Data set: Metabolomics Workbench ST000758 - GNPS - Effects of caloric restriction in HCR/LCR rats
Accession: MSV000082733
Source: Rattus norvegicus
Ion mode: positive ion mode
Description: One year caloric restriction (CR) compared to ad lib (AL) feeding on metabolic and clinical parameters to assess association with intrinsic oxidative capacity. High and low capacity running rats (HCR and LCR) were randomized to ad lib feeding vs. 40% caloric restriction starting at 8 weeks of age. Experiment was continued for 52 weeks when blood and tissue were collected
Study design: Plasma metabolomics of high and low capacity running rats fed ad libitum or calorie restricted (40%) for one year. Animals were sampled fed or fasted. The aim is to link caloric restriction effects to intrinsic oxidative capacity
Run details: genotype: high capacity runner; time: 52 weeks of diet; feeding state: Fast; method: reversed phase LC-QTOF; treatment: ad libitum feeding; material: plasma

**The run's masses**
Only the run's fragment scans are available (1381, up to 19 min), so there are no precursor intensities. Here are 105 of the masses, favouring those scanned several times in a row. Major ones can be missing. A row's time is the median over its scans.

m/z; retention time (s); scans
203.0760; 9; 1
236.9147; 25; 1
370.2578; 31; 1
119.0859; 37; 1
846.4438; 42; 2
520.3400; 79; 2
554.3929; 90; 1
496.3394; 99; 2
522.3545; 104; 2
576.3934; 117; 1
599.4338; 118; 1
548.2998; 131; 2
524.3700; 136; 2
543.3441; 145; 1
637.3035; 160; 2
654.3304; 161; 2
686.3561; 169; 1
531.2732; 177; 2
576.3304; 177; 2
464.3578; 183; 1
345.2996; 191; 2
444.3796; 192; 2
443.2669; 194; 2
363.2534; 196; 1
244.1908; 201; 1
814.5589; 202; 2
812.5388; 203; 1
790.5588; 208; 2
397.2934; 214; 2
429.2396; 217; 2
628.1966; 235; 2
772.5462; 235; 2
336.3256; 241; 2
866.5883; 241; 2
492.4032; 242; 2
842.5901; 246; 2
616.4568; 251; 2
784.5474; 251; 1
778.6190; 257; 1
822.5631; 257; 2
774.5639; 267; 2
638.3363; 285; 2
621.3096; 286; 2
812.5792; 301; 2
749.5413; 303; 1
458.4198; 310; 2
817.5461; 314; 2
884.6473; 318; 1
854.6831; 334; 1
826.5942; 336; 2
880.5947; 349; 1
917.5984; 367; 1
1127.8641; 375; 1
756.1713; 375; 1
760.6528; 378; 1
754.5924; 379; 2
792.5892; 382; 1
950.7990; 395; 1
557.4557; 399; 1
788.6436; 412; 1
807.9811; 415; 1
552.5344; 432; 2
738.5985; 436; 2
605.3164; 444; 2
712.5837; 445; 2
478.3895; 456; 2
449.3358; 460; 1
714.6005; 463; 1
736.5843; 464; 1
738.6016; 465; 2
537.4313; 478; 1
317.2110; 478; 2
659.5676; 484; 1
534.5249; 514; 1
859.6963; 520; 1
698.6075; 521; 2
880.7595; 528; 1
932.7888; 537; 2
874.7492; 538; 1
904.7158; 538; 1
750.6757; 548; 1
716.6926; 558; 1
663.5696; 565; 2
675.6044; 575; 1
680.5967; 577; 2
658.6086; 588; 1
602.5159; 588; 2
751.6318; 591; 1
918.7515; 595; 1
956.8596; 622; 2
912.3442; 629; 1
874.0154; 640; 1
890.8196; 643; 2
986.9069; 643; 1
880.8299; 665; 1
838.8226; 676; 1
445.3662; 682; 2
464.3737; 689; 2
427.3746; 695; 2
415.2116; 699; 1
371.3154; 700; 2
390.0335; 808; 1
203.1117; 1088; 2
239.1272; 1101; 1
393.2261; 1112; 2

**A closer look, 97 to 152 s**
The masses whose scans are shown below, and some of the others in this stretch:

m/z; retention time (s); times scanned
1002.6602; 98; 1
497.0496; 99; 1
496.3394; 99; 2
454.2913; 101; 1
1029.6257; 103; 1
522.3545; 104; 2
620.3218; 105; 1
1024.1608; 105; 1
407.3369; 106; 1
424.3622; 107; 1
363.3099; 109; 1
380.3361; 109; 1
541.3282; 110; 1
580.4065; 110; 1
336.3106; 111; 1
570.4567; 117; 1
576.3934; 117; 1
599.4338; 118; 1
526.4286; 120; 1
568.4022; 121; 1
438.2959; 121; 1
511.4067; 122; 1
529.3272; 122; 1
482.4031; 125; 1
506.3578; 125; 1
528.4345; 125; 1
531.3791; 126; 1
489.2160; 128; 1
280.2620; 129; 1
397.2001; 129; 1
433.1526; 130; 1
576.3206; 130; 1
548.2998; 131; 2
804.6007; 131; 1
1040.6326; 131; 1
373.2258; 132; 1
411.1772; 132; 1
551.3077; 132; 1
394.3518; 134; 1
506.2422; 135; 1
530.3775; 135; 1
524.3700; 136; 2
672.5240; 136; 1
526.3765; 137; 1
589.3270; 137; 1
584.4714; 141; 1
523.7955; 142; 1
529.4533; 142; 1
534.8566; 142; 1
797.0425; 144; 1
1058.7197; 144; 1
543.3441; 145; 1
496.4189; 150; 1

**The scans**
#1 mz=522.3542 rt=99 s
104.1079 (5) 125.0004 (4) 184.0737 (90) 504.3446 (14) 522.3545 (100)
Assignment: LPC 18:1, C26H52NO7P, [M+H]+; lysophosphatidylcholine by its class-specific fragments.
Fragment ions: 104.1079: C5H14NO+ | 125.0004: C2H6O4P+ | 184.0737: C5H15NO4P+ | 504.3446: C26H51NO6P+ (H2O lost) | 522.3545: precursor

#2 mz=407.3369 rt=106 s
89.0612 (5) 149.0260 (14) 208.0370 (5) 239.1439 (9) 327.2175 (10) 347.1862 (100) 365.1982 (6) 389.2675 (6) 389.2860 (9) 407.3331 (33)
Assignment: Ion formula probably C22H47O6+. A better scan would help confirm this. Much of the strong signal is not assigned to this ion.

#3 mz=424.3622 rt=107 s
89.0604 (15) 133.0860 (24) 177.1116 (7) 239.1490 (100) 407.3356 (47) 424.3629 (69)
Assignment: [M+NH4]+ of C22H46O6; probably Laureth-5, CCCCCCCCCCCCOCCOCCOCCOCCOCCO or a near isomer. Likely class: Organooxygen compounds.
Fragment ions: 239.1490: C10H23O6+ (C12H27N lost) | 424.3629: precursor

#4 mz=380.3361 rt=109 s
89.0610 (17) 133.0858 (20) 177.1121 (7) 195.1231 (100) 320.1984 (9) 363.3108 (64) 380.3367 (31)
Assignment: [M+NH4]+ of C20H42O5; probably 3,6,9,12-Tetraoxatetracosan-1-ol, CCCCCCCCCCCCOCCOCCOCCOCCO or a near isomer. Likely class: Organooxygen compounds.
Fragment ions: 195.1231: C8H19O5+ (C12H27N lost) | 363.3108: C20H43O5+ (NH3 lost) | 380.3367: precursor

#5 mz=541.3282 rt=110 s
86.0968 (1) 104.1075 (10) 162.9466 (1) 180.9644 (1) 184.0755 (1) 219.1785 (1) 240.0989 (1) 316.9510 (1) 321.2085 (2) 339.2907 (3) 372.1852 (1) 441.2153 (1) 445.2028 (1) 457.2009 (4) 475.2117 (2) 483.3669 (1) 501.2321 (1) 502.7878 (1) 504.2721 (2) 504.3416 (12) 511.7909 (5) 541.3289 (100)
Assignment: Low-mass fragments fit 104.1075 C5H14NO+, 86.0968 C5H12N+.

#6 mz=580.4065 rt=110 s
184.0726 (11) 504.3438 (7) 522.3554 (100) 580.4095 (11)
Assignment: No confident match or formula.

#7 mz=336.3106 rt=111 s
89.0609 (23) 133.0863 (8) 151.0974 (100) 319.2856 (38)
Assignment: [M+NH4]+ of C18H38O4; a weak lead is Triethylene Glycol Monododecyl Ether, CCCCCCCCCCCCOCCOCCOCCO or something close to it. Likely class: Organooxygen compounds.
Fragment ions: 151.0974: C6H15O4+ (C12H27N lost) | 319.2856: C18H39O4+ (NH3 lost)

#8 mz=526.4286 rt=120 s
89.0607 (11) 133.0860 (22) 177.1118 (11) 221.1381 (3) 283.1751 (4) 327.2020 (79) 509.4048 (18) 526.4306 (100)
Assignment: Likely formula C27H56O8 ([M+NH4]+, ion C27H60NO8+). Likely class: Organooxygen compounds.
Fragment ions: 283.1751: C12H27O7+ | 327.2020: C14H31O8+ (C13H29N lost) | 509.4048: C27H57O8+ (NH3 lost) | 526.4306: precursor

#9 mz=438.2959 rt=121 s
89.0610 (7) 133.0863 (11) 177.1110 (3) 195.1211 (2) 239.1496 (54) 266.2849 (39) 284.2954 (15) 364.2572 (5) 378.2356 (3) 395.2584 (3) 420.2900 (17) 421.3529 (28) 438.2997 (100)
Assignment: Ion formula probably C21H45NO6P+.

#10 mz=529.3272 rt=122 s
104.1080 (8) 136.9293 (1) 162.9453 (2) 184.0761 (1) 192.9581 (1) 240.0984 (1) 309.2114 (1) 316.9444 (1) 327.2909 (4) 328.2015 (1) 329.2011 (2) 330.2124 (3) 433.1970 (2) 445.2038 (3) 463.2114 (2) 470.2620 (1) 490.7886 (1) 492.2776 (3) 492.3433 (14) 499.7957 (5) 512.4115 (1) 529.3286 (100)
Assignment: Ion formula probably C26H51NaO7P+. Another ion of the same compound would help confirm this.

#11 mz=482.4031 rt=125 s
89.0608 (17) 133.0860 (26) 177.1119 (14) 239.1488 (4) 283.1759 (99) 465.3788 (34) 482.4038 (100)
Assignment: Likely formula C25H52O7 ([M+NH4]+, ion C25H56NO7+). Likely class: Organooxygen compounds.
Possible structures for C25H52O7 [M+NH4]+ (probability): CCCCCCCCCCCCCOCCOCCOCCOCCOCCOCCO, p=22% | CCCCCCCCCCCC(C)OCCOCCOCCOCCOCCOCCO (in silico), p=10% | none of these, p=68%
Fragment ions: 239.1488: C10H23O6+ | 283.1759: C12H27O7+ (C13H29N lost) | 465.3788: C25H53O7+ (NH3 lost) | 482.4038: precursor

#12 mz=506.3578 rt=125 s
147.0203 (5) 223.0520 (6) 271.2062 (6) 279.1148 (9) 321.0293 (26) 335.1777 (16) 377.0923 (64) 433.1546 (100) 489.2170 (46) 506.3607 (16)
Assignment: Ion formula probably C26H53NO6P+. Much of the strong signal is not assigned to this ion.

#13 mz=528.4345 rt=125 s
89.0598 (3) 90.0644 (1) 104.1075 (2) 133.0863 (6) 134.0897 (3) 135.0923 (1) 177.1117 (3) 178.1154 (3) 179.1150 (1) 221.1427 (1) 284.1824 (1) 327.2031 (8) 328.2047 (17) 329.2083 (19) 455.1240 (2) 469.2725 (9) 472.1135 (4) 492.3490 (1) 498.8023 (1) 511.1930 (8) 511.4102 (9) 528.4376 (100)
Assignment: Precursor loses NH3 to 511.4102. Low-mass fragments fit 133.0863 C6H13O3+, 104.1075 C5H14NO+, 89.0598 C4H9O2+.

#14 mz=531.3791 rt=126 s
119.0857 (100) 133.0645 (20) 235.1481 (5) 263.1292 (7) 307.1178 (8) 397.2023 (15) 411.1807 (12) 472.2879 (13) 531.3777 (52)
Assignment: Tentative formulas, best first: C29H56O6P+ 0.31. Low-mass fragments fit 119.0857 C9H11+.

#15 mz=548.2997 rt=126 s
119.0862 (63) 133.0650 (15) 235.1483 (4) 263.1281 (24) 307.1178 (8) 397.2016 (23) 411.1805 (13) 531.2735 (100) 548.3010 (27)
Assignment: Likely formula C33H38O6 ([M+NH4]+, ion C33H42NO6+).
Fragment ions: 119.0862: C9H11+ | 133.0650: C9H9O+ | 235.1483: C18H19+ | 263.1281: C15H19O4+ | 307.1178: C16H19O6+ | 397.2016: C24H29O5+ (C9H13NO lost) | 411.1805: C24H27O6+ (C9H15N lost) | 531.2735: C33H39O6+ (NH3 lost) | 548.3010: precursor

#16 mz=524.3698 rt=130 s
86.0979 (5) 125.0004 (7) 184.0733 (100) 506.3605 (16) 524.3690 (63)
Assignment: LPC 18:0, C26H54NO7P, [M+H]+ (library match). (lysophosphatidylcholine).
Fragment ions: 184.0733: C5H15NO4P+ | 506.3605: C26H53NO6P+ (H2O lost) | 524.3690: precursor

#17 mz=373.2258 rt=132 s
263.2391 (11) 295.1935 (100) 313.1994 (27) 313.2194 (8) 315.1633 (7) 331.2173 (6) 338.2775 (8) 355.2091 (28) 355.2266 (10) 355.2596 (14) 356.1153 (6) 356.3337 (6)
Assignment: Tentative formulas, best first: C25H29N2O+ 0.11.

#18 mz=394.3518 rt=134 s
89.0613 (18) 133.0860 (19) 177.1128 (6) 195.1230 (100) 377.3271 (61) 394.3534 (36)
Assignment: Likely formula C21H44O5 ([M+NH4]+, ion C21H48NO5+). Likely class: Organooxygen compounds.
Possible structures for C21H44O5 [M+NH4]+ (probability): 2-[2-[2-(2-tridecoxyethoxy)ethoxy]ethoxy]ethanol, CCCCCCCCCCCCCOCCOCCOCCOCCO, p=26% | 2-[2-[2-[2-(11-methyldodecoxy)ethoxy]ethoxy]ethoxy]ethanol, CC(C)CCCCCCCCCCOCCOCCOCCOCCO, p=3% | none of these, p=71%
Fragment ions: 195.1230: C8H19O5+ (C13H29N lost) | 377.3271: C21H45O5+ (NH3 lost) | 394.3534: precursor

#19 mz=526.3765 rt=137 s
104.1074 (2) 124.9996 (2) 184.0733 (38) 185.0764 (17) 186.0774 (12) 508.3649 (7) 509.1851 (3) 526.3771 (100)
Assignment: Ion formula probably C26H55NO7P+. The selected precursor is its M+2 isotope peak.

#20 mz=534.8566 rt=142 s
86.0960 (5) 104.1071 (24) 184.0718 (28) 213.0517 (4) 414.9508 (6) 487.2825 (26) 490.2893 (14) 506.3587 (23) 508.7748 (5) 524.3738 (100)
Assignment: Low-mass fragments fit 104.1071 C5H14NO+, 86.0960 C5H12N+.

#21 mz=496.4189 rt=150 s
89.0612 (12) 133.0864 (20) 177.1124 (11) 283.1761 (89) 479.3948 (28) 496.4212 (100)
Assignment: Likely formula C26H54O7 ([M+NH4]+, ion C26H58NO7+). Likely class: Organooxygen compounds.
Fragment ions: 283.1761: C12H27O7+ | 479.3948: C26H55O7+ (NH3 lost) | 496.4212: precursor

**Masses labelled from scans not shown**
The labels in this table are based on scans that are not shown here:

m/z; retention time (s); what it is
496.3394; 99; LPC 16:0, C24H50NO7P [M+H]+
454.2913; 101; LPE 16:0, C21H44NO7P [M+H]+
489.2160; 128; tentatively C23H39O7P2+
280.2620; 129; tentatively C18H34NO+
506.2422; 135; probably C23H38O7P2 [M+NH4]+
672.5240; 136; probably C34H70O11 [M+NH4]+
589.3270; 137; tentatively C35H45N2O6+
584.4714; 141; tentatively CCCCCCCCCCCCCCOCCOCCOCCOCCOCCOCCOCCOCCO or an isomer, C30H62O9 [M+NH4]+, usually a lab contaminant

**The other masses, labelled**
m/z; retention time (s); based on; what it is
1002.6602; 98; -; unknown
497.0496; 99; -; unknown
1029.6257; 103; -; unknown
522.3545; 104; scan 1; LPC 18:1, C26H52NO7P [M+H]+
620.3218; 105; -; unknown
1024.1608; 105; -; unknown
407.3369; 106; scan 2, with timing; probably [M+H]+ of the molecule that gives 424.3622 (likely Laureth-5 or an isomer), usually a lab contaminant
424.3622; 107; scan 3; likely Laureth-5 or an isomer, C22H46O6 [M+NH4]+, usually a lab contaminant
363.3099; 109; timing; probably [M+H]+ of the molecule that gives 380.3361 (likely 3,6,9,12-Tetraoxatetracosan-1-ol or an isomer), usually a lab contaminant
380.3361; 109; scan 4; likely 3,6,9,12-Tetraoxatetracosan-1-ol or an isomer, C20H42O5 [M+NH4]+, usually a lab contaminant
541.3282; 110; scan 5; unknown
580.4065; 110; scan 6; unknown
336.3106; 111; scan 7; tentatively Triethylene Glycol Monododecyl Ether or an isomer, C18H38O4 [M+NH4]+, usually a lab contaminant
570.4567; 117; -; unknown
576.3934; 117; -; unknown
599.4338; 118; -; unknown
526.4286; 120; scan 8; probably C27H56O8 [M+NH4]+
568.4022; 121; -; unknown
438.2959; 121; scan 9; tentatively C21H45NO6P+
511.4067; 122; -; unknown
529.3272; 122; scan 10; tentatively C26H51NaO7P+
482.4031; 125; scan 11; probably C25H52O7 [M+NH4]+
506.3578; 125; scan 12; tentatively C26H53NO6P+ (the spectrum may be mixed)
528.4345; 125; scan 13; unknown
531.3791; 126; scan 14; unknown
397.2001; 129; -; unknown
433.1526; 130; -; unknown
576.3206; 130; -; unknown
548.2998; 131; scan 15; probably C33H38O6 [M+NH4]+
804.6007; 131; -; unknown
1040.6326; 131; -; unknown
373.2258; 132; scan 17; unknown
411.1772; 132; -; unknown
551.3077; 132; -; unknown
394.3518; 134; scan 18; probably C21H44O5 [M+NH4]+
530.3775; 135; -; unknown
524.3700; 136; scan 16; putatively LPC 18:0, C26H54NO7P [M+H]+
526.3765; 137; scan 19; perhaps an isotope peak of C26H55NO7P+
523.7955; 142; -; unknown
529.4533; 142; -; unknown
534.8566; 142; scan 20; unknown
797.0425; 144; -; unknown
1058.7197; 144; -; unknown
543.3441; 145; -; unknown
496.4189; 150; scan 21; probably C26H54O7 [M+NH4]+

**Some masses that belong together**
- At 107 s, 2 masses probably come from one molecule, likely Laureth-5 or an isomer (C22H46O6), usually a lab contaminant: 424.3622 [M+NH4]+ and 407.3369 [M+H]+.
- At 109 s, 2 masses probably come from one molecule, likely 3,6,9,12-Tetraoxatetracosan-1-ol or an isomer (C20H42O5), usually a lab contaminant: 380.3361 [M+NH4]+ and 363.3099 [M+H]+.